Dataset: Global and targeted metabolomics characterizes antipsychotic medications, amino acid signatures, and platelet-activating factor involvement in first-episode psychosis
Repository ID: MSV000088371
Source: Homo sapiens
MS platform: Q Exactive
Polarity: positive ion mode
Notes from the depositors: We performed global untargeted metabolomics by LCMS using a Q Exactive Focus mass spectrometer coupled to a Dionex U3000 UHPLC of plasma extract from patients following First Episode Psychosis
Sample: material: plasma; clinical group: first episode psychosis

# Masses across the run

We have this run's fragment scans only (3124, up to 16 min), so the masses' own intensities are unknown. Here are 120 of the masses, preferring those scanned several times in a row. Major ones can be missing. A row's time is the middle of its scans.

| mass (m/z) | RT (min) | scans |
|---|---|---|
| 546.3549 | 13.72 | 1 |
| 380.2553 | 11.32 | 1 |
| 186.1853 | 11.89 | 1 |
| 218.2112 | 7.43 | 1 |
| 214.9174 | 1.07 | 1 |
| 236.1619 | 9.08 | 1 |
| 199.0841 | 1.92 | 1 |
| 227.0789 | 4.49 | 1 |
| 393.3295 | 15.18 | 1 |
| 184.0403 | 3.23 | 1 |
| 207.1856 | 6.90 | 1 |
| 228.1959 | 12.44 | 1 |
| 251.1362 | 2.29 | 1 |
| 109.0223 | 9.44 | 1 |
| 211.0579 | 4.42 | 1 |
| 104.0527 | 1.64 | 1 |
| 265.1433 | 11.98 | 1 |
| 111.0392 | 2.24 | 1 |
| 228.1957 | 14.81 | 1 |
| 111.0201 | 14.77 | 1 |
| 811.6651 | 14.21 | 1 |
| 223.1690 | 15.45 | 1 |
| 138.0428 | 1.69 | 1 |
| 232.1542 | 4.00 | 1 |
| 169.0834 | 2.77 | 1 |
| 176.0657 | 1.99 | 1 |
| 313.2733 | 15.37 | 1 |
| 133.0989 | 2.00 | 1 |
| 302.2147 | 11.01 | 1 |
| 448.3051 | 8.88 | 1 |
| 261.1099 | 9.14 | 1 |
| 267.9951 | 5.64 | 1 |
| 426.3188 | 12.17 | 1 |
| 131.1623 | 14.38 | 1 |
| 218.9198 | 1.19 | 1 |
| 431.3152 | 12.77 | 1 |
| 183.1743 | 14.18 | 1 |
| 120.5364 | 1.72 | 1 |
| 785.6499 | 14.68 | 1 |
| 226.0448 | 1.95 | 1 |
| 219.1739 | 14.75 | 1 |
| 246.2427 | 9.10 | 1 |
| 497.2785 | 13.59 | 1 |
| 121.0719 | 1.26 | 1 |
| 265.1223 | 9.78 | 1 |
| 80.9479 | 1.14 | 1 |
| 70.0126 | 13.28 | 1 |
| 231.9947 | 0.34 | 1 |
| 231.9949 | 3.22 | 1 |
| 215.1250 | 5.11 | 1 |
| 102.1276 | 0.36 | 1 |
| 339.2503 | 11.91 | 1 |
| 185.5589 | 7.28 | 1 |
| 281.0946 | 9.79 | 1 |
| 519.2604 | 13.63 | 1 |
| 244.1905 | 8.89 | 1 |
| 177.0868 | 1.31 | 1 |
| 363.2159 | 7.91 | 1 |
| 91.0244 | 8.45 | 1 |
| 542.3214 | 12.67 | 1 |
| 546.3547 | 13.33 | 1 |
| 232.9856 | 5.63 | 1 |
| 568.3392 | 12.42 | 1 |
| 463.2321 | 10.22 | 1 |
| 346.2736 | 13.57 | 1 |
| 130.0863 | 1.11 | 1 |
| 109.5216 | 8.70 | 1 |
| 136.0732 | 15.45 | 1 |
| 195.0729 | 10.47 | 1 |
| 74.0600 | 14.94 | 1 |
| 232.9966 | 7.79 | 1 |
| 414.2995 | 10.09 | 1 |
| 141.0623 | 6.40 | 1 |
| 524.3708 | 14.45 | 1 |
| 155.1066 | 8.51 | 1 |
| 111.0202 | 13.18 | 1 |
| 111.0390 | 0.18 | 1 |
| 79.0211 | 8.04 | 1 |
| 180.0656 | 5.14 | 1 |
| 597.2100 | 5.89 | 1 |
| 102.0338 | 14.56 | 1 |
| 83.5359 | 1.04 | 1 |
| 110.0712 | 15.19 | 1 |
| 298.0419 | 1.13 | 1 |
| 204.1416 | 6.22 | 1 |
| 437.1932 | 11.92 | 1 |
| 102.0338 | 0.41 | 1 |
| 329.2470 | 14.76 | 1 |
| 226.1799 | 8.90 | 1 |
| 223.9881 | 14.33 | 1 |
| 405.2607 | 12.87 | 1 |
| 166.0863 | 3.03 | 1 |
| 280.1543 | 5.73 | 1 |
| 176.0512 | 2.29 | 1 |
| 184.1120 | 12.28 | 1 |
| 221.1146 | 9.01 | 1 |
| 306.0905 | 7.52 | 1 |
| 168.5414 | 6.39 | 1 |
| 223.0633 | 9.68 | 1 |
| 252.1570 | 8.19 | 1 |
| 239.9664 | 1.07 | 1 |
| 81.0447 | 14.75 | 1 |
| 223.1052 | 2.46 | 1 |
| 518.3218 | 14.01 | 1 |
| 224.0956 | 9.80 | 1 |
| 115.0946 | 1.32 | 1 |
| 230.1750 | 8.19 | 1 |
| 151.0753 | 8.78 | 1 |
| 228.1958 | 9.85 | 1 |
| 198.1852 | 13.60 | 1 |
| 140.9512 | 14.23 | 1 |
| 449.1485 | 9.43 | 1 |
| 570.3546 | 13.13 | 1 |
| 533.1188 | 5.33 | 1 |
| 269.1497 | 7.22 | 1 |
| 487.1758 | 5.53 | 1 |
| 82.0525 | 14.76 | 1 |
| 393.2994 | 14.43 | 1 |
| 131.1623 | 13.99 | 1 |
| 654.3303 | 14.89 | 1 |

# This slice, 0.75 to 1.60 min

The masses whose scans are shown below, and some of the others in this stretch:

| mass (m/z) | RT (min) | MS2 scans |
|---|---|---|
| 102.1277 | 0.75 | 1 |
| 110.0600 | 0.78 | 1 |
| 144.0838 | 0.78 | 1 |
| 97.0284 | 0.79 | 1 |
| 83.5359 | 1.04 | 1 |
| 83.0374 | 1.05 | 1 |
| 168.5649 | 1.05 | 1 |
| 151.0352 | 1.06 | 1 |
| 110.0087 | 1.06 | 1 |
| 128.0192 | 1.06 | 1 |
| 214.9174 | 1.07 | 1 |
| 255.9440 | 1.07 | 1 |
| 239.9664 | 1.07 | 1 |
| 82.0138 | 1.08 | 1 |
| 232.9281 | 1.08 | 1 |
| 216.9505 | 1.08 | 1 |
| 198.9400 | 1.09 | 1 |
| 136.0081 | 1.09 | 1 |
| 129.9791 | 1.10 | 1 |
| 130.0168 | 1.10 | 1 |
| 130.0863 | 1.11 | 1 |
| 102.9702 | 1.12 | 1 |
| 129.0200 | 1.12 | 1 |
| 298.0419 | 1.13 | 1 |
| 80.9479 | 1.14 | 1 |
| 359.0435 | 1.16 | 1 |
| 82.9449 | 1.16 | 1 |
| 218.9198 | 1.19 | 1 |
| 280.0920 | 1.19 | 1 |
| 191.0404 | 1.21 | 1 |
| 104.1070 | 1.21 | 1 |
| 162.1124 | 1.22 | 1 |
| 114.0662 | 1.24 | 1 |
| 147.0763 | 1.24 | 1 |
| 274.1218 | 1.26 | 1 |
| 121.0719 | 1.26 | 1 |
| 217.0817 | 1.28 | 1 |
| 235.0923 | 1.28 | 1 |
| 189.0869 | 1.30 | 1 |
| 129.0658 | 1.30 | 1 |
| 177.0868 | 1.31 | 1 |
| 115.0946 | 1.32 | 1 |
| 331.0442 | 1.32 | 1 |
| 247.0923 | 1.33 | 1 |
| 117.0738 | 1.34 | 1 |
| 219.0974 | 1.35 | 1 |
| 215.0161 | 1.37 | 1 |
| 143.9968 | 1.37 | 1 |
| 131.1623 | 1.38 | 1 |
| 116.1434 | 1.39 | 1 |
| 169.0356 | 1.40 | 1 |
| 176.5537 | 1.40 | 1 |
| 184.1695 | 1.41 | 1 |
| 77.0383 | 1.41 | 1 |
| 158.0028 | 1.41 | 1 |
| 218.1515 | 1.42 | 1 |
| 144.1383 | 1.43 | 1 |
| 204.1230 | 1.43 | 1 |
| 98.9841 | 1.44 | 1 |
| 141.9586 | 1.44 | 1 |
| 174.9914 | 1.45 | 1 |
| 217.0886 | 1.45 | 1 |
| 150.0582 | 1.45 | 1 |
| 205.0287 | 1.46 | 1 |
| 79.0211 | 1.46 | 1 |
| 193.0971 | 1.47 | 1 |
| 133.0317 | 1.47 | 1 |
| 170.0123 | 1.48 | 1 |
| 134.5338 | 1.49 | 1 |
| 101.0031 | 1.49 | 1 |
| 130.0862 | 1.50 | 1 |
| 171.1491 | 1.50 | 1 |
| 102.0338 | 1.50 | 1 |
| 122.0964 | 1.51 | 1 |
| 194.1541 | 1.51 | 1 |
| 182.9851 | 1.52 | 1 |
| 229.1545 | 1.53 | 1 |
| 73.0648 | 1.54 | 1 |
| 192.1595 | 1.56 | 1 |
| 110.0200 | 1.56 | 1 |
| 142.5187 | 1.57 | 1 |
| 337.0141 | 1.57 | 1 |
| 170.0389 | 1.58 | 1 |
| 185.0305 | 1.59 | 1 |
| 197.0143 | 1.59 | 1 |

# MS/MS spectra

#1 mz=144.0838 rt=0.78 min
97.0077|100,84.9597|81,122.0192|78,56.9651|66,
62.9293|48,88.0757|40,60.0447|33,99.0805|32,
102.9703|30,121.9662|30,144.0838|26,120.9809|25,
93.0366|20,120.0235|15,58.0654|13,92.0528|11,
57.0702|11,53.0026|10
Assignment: Fragments with one fitting formula: 58.0654 C3H8N+, 57.0702 C4H9+.

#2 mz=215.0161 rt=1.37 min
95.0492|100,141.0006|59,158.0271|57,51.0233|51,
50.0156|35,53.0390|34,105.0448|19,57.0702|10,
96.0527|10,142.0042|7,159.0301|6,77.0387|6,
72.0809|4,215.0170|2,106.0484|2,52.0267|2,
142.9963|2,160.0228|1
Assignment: Fragments with one fitting formula: 77.0387 C6H5+, 51.0233 C4H3+.

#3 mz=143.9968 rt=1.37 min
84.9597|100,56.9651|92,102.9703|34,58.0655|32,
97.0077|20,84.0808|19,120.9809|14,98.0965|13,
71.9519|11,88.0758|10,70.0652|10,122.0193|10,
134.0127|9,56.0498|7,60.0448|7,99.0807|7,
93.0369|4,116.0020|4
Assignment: No annotation.

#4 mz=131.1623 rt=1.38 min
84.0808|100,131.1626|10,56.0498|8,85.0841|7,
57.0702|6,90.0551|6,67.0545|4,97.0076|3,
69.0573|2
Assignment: No confident match or formula.

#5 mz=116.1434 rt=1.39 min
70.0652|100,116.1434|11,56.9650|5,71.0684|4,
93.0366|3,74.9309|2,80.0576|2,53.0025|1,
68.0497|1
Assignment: Tentative composition C7H18N+. Some main peaks are unassigned, so the spectrum may be mixed.

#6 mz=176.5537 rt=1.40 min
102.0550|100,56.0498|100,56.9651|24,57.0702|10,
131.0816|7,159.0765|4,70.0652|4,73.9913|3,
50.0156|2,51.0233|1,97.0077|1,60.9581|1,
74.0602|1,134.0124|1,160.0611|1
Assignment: No confident match or formula.

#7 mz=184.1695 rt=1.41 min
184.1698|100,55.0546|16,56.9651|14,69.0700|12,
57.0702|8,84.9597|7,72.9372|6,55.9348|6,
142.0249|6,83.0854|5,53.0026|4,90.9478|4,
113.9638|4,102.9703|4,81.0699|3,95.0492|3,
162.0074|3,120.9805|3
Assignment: Likely formula C11H21NO ([M+H]+, ion C11H22NO+).
Assigned peaks: m/z 53.0026 C3HO+ | m/z 55.0546 C4H7+ | m/z 57.0702 C4H9+ | m/z 69.0700 C5H9+ | m/z 81.0699 C6H9+ | m/z 83.0854 C6H11+ | m/z 95.0492 C6H7O+ | m/z 184.1698 C11H22NO+ (precursor)

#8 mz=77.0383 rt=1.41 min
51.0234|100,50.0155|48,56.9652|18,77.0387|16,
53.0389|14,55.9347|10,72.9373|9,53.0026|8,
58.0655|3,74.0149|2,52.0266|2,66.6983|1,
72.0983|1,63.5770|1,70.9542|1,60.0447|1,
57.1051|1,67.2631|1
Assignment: Tentatively Phenol, Oc1ccccc1 (C6H6O, [M+H-H2O]+).
Assigned peaks: m/z 50.0155 C4H2+• | m/z 51.0234 C4H3+ (loss of C2H2) | m/z 77.0387 C6H5+ (precursor)
Chance of each structure for C6H6O [M+H-H2O]+: 68% Phenol, Oc1ccccc1 | 32% other

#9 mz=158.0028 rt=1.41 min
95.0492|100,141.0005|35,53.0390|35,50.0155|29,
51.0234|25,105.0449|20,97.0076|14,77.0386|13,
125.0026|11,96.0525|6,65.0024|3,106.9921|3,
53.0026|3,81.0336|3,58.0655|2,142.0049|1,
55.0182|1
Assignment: No confident match or formula.

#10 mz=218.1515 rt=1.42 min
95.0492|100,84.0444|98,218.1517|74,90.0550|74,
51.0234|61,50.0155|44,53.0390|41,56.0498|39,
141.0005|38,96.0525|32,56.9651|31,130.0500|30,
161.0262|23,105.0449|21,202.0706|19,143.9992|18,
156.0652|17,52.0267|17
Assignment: Tentative composition C12H21NNaO+. This ion alone may not settle the call.
Assigned peaks: m/z 50.0155 C4H2+• | m/z 51.0234 C4H3+ | m/z 53.0390 C4H5+ | m/z 56.0498 C3H6N+ | m/z 84.0444 C4H6NO+ | m/z 95.0492 C6H7O+ | m/z 218.1517 C12H21NNaO+ (precursor)

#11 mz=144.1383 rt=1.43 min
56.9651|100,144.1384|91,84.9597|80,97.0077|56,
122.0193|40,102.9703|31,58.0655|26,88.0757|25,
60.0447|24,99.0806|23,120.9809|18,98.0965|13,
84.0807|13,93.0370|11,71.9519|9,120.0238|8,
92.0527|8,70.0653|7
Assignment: Tentative composition C8H18NO+. The call may need more than this one scan. Some main peaks are unassigned, so the spectrum may be mixed.

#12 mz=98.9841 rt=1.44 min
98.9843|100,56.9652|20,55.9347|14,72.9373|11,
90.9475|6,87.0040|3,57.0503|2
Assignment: Likely inorganic or metal-containing ion.

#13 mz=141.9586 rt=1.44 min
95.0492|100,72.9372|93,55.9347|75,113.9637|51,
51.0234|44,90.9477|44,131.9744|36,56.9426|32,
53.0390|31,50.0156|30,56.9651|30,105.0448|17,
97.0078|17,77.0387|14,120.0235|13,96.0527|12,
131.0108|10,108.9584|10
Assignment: Reads as iron adduct ion (FeC3H4NO2+).

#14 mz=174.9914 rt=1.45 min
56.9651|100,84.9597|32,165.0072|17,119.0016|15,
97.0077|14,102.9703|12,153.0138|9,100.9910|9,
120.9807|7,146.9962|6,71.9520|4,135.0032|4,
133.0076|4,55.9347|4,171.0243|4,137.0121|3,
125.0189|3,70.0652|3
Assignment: Reads as calcium adduct ion (CaC4H7O5+).

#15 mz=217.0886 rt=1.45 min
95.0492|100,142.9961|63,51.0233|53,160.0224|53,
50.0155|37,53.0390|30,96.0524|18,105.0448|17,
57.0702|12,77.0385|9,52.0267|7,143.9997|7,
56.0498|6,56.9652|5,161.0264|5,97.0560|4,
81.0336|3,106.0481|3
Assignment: Fragments with one fitting formula: 57.0702 C4H9+, 53.0390 C4H5+, 51.0233 C4H3+.

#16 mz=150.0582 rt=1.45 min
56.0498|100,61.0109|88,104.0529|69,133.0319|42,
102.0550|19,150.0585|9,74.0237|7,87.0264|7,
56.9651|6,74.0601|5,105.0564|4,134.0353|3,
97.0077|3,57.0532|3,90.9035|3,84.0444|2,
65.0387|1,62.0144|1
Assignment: Putatively Methionine (C5H11NO2S, [M+H]+): C(=O)(O)C(N)CCSC. (Carboxylic acids and derivatives).
Assigned peaks: m/z 56.0498 C3H6N+ (loss of C2H6O2S) | m/z 61.0109 C2H5S+ (loss of C3H7NO2) | m/z 74.0237 C2H4NO2+ (loss of C3H8S) | m/z 74.0601 C3H8NO+ (loss of C2H4OS) | m/z 84.0444 C4H6NO+ | m/z 87.0264 C4H7S+ (loss of CH5NO2) | m/z 102.0550 C4H8NO2+ (loss of CH4S) | m/z 104.0529 C4H10NS+ (loss of CH2O2) | m/z 133.0319 C5H9O2S+ (loss of NH3) | m/z 150.0585 C5H12NO2S+ (precursor)

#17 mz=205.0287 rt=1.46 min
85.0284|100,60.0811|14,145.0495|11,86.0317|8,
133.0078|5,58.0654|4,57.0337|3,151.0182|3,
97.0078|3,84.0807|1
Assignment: Fragments with one fitting formula: 85.0284 C4H5O2+. Often a marker: 85.0284 (the acylcarnitine marker); isomers are possible.

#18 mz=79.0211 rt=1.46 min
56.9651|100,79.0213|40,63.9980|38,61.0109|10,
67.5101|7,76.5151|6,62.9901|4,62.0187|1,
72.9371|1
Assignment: Ion formula C2H7OS+; adduct and structure open. Some main peaks are unassigned, so the spectrum may be mixed.

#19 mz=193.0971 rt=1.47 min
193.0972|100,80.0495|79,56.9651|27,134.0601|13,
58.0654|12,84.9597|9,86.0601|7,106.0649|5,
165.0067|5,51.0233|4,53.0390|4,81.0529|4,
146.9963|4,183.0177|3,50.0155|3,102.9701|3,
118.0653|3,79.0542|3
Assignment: Likely 3-Hydroxycotinine, CN1C(=O)C(O)CC1c1cccnc1 (C10H12N2O2, [M+H]+). Likely class: Pyridines and derivatives.
Assigned peaks: m/z 51.0233 C4H3+ | m/z 53.0390 C4H5+ | m/z 58.0654 C3H8N+ | m/z 80.0495 C5H6N+ | m/z 86.0601 C4H8NO+ | m/z 106.0649 C7H8N+ (loss of C3H5NO2) | m/z 134.0601 C8H8NO+ (loss of C2H5NO) | m/z 193.0972 C10H13N2O2+ (precursor)
Chance of each structure for C10H12N2O2 [M+H]+: 85% 3-Hydroxycotinine, CN1C(=O)C(O)CC1c1cccnc1 | 15% other

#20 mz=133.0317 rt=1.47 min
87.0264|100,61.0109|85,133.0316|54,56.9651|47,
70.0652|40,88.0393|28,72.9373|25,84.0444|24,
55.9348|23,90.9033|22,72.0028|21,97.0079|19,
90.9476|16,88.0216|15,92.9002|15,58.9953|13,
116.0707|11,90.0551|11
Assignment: Elutes with scan 16, and the two masses fit one molecule, C5H11NO2S, as [M+H]+ there and [M+H-NH3]+ here. Without that clue: Precursor loses CH2O2 to 87.0264.

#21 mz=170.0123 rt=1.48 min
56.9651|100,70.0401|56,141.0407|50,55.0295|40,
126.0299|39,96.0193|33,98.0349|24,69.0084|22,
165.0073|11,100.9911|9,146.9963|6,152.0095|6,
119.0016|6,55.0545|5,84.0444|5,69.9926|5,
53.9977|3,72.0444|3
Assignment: Fragments with one fitting formula: 69.0084 C2HN2O+, 55.0295 C2H3N2+.

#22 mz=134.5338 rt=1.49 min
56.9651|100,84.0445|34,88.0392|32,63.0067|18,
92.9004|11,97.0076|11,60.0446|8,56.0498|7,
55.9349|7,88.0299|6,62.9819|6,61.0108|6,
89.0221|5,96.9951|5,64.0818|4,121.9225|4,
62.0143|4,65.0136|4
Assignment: No confident match or formula.

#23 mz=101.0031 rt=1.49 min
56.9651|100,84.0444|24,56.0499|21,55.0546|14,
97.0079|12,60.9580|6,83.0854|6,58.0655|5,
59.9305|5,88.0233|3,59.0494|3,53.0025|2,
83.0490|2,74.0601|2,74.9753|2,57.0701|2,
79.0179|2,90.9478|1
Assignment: Ion formula C2H6NaOS+; adduct and structure open. This ion alone may not settle the call. Some main peaks are unassigned, so the spectrum may be mixed.

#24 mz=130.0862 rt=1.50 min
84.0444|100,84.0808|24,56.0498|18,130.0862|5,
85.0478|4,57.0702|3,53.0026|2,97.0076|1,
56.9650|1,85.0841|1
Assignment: Tentatively Pipecolic acid, O=C(O)C1CCCCN1 (C6H11NO2, [M+H]+). Likely class: Carboxylic acids and derivatives.
Assigned peaks: m/z 56.0498 C3H6N+ (loss of C3H6O2) | m/z 84.0444 C4H6NO+ (loss of C2H6O) | m/z 84.0808 C5H10N+ (loss of CH2O2) | m/z 130.0862 C6H12NO2+ (precursor)
Chance of each structure for C6H11NO2 [M+H]+: 67% Pipecolic acid, O=C(O)C1CCCCN1 | 33% other

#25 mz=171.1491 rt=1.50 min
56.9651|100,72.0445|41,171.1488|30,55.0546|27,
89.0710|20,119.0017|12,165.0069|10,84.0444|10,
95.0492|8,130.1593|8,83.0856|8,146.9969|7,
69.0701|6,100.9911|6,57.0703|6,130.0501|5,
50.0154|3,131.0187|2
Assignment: Likely formula C9H18N2O ([M+H]+, ion C9H19N2O+).

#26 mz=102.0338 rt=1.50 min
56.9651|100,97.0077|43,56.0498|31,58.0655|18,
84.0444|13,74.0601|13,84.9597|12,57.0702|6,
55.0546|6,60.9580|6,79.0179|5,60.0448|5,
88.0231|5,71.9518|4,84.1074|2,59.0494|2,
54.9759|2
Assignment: Not annotated.

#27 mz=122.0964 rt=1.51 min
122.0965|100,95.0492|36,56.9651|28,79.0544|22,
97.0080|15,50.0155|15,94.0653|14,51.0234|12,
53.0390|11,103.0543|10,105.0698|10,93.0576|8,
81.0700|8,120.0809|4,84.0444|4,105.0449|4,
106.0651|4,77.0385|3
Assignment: Likely formula C8H11N ([M+H]+, ion C8H12N+).
Assigned peaks: m/z 50.0155 C4H2+• | m/z 51.0234 C4H3+ (loss of C4H9N) | m/z 53.0390 C4H5+ (loss of C4H7N) | m/z 77.0385 C6H5+ (loss of C2H7N) | m/z 79.0544 C6H7+ (loss of C2H5N) | m/z 81.0700 C6H9+ (loss of C2H3N) | m/z 93.0576 C6H7N+• | m/z 94.0653 C6H8N+ (loss of C2H4) | m/z 105.0698 C8H9+ (loss of NH3) | m/z 106.0651 C7H8N+ (loss of CH4) | m/z 122.0965 C8H12N+ (precursor)
Chance of each structure for C8H11N [M+H]+: 21% 2-Ethylaniline, CCc1ccccc1N | 79% other

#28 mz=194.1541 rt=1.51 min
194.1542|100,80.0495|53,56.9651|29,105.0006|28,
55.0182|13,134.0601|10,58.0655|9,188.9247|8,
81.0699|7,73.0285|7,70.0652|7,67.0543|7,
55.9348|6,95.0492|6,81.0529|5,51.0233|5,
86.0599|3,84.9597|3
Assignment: Tentative composition C12H20NO+. A better scan would help confirm this.
Assigned peaks: m/z 51.0233 C4H3+ | m/z 55.0182 C3H3O+ | m/z 58.0655 C3H8N+ | m/z 67.0543 C5H7+ | m/z 70.0652 C4H8N+ | m/z 80.0495 C5H6N+ | m/z 81.0699 C6H9+ | m/z 86.0599 C4H8NO+ | m/z 95.0492 C6H7O+ (loss of C6H13N) | m/z 194.1542 C12H20NO+ (precursor)
Chance of each structure for C12H19NO [M+H]+: 25% 1-azatricyclo[7.3.1.05,13]tridecan-2-one, O=C1CCC2CCCC3CCCN1C32 | 75% other

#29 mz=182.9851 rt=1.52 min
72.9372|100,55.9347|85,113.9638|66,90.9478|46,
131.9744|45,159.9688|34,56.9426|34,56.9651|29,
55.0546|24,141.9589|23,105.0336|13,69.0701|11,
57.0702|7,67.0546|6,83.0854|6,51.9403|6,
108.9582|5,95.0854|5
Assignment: Likely inorganic or metal-containing ion.

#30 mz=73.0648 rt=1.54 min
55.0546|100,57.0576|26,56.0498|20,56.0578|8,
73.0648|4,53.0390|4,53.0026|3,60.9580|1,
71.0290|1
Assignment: Likely formula C4H8O ([M+H]+, ion C4H9O+). Likely class: Organooxygen compounds.
Assigned peaks: m/z 55.0546 C4H7+ (loss of H2O) | m/z 73.0648 C4H9O+ (precursor)
Chance of each structure for C4H8O [M+H]+: 34% 2-methylpropanal, CC(C)C=O | 11% Butanone, CCC(C)=O | 55% other

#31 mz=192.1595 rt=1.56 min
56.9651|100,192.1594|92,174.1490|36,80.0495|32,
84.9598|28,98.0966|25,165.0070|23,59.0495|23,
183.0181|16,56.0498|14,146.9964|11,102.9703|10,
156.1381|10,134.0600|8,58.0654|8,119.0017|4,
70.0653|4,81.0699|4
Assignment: Likely Triisopropanolamine, CC(O)CN(CC(C)O)CC(C)O (C9H21NO3, [M+H]+).

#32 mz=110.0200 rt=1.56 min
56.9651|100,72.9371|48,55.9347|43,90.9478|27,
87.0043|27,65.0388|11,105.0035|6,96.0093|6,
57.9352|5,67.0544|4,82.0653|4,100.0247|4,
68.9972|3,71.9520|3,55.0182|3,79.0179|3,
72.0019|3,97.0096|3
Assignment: Likely inorganic or metal-containing ion.

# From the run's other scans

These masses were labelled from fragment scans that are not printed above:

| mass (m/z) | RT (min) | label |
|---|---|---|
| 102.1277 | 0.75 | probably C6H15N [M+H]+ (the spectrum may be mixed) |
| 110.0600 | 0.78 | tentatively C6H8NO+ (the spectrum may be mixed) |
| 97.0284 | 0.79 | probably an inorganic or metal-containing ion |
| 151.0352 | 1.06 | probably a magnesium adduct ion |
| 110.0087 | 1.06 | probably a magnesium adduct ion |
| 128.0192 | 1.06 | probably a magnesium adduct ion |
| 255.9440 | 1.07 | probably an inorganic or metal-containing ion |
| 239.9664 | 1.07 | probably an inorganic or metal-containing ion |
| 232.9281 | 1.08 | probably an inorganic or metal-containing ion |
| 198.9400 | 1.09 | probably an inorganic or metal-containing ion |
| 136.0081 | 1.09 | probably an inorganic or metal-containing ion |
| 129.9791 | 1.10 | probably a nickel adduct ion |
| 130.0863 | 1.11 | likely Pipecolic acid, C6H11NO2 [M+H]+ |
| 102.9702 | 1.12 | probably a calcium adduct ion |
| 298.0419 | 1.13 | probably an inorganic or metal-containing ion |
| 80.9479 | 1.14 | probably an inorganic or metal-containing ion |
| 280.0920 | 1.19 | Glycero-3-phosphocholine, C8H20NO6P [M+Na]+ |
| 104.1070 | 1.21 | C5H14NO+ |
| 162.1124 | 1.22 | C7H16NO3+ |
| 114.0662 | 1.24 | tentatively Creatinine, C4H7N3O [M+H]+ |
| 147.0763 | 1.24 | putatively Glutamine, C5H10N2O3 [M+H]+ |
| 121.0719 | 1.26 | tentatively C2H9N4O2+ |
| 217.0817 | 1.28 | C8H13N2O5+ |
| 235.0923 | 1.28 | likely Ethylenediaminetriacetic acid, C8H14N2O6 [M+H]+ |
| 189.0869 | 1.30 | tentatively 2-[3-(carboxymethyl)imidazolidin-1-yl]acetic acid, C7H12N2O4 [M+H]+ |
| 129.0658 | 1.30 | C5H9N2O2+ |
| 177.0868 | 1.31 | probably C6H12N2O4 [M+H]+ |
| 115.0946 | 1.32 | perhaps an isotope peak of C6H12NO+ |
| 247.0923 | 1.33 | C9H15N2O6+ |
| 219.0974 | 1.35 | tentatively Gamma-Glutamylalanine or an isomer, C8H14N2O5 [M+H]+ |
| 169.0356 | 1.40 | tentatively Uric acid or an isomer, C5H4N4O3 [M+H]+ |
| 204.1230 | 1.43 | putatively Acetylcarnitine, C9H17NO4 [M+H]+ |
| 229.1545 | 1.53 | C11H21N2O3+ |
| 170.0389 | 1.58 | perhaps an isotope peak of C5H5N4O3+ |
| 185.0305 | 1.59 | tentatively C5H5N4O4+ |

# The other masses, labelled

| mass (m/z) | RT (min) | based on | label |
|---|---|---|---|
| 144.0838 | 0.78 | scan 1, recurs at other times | unknown (perhaps background, or a peak's tail) |
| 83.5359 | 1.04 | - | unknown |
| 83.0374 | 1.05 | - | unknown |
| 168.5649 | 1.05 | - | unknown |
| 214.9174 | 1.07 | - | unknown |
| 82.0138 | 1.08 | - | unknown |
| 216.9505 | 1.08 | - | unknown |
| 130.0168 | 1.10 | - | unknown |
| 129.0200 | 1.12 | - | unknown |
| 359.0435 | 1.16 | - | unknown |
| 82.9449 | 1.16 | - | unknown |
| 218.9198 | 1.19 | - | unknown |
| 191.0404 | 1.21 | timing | probably [M+2Na-H]+ of the molecule that gives 147.0763 (putatively Glutamine) |
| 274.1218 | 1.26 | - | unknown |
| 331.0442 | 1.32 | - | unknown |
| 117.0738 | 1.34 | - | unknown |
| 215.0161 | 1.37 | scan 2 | unknown |
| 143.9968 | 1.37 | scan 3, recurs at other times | unknown (perhaps background, or a peak's tail) |
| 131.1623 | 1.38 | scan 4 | unknown |
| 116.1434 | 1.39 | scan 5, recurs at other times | tentatively C7H18N+ (the spectrum may be mixed) (perhaps background, or a peak's tail) |
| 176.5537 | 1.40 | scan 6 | unknown |
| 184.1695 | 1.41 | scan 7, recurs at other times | probably C11H21NO [M+H]+ (perhaps background, or a peak's tail) |
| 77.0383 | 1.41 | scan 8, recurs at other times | tentatively Phenol, C6H6O [M+H-H2O]+ (perhaps background, or a peak's tail) |
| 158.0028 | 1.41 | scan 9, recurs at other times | unknown (perhaps background, or a peak's tail) |
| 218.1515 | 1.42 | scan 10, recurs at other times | tentatively C12H21NNaO+ (perhaps background, or a peak's tail) |
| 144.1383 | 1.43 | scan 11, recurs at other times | tentatively C8H18NO+ (the spectrum may be mixed) (perhaps background, or a peak's tail) |
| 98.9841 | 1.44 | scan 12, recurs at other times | probably an inorganic or metal-containing ion (perhaps background, or a peak's tail) |
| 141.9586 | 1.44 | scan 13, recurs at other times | probably an iron adduct ion (perhaps background, or a peak's tail) |
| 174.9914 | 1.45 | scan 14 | probably a calcium adduct ion |
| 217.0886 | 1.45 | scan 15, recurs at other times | unknown (perhaps background, or a peak's tail) |
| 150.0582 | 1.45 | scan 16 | putatively Methionine, C5H11NO2S [M+H]+ |
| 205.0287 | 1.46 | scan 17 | unknown |
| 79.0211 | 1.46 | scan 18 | probably C2H7OS+ (the spectrum may be mixed) |
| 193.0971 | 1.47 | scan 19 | likely 3-Hydroxycotinine, C10H12N2O2 [M+H]+ |
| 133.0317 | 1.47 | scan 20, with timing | probably [M+H-NH3]+ of the molecule that gives 150.0582 (putatively Methionine) |
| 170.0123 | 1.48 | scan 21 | unknown |
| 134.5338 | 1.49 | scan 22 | unknown |
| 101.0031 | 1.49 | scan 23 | probably C2H6NaOS+ (the spectrum may be mixed) |
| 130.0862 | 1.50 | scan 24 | tentatively Pipecolic acid, C6H11NO2 [M+H]+ |
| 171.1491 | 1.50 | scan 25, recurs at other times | probably C9H18N2O [M+H]+ (perhaps background, or a peak's tail) |
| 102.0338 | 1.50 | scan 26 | unknown |
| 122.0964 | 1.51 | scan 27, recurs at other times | probably C8H11N [M+H]+ (perhaps background, or a peak's tail) |
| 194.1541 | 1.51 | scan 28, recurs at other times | tentatively C12H20NO+ (perhaps background, or a peak's tail) |
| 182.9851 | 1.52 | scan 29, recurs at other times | probably an inorganic or metal-containing ion (perhaps background, or a peak's tail) |
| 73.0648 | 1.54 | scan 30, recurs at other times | probably C4H8O [M+H]+ (perhaps background, or a peak's tail) |
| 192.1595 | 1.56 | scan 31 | likely Triisopropanolamine, C9H21NO3 [M+H]+, usually a lab contaminant |
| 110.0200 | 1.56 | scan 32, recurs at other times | probably an inorganic or metal-containing ion (perhaps background, or a peak's tail) |
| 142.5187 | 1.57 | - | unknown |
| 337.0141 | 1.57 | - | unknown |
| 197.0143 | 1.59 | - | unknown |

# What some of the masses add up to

- At 1.24 min, 2 masses probably come from one molecule, putatively Glutamine (C5H10N2O3): 147.0763 [M+H]+ and 191.0404 [M+2Na-H]+.
- At 1.45 min, 2 masses probably come from one molecule, putatively Methionine (C5H11NO2S): 150.0582 [M+H]+ and 133.0317 [M+H-NH3]+.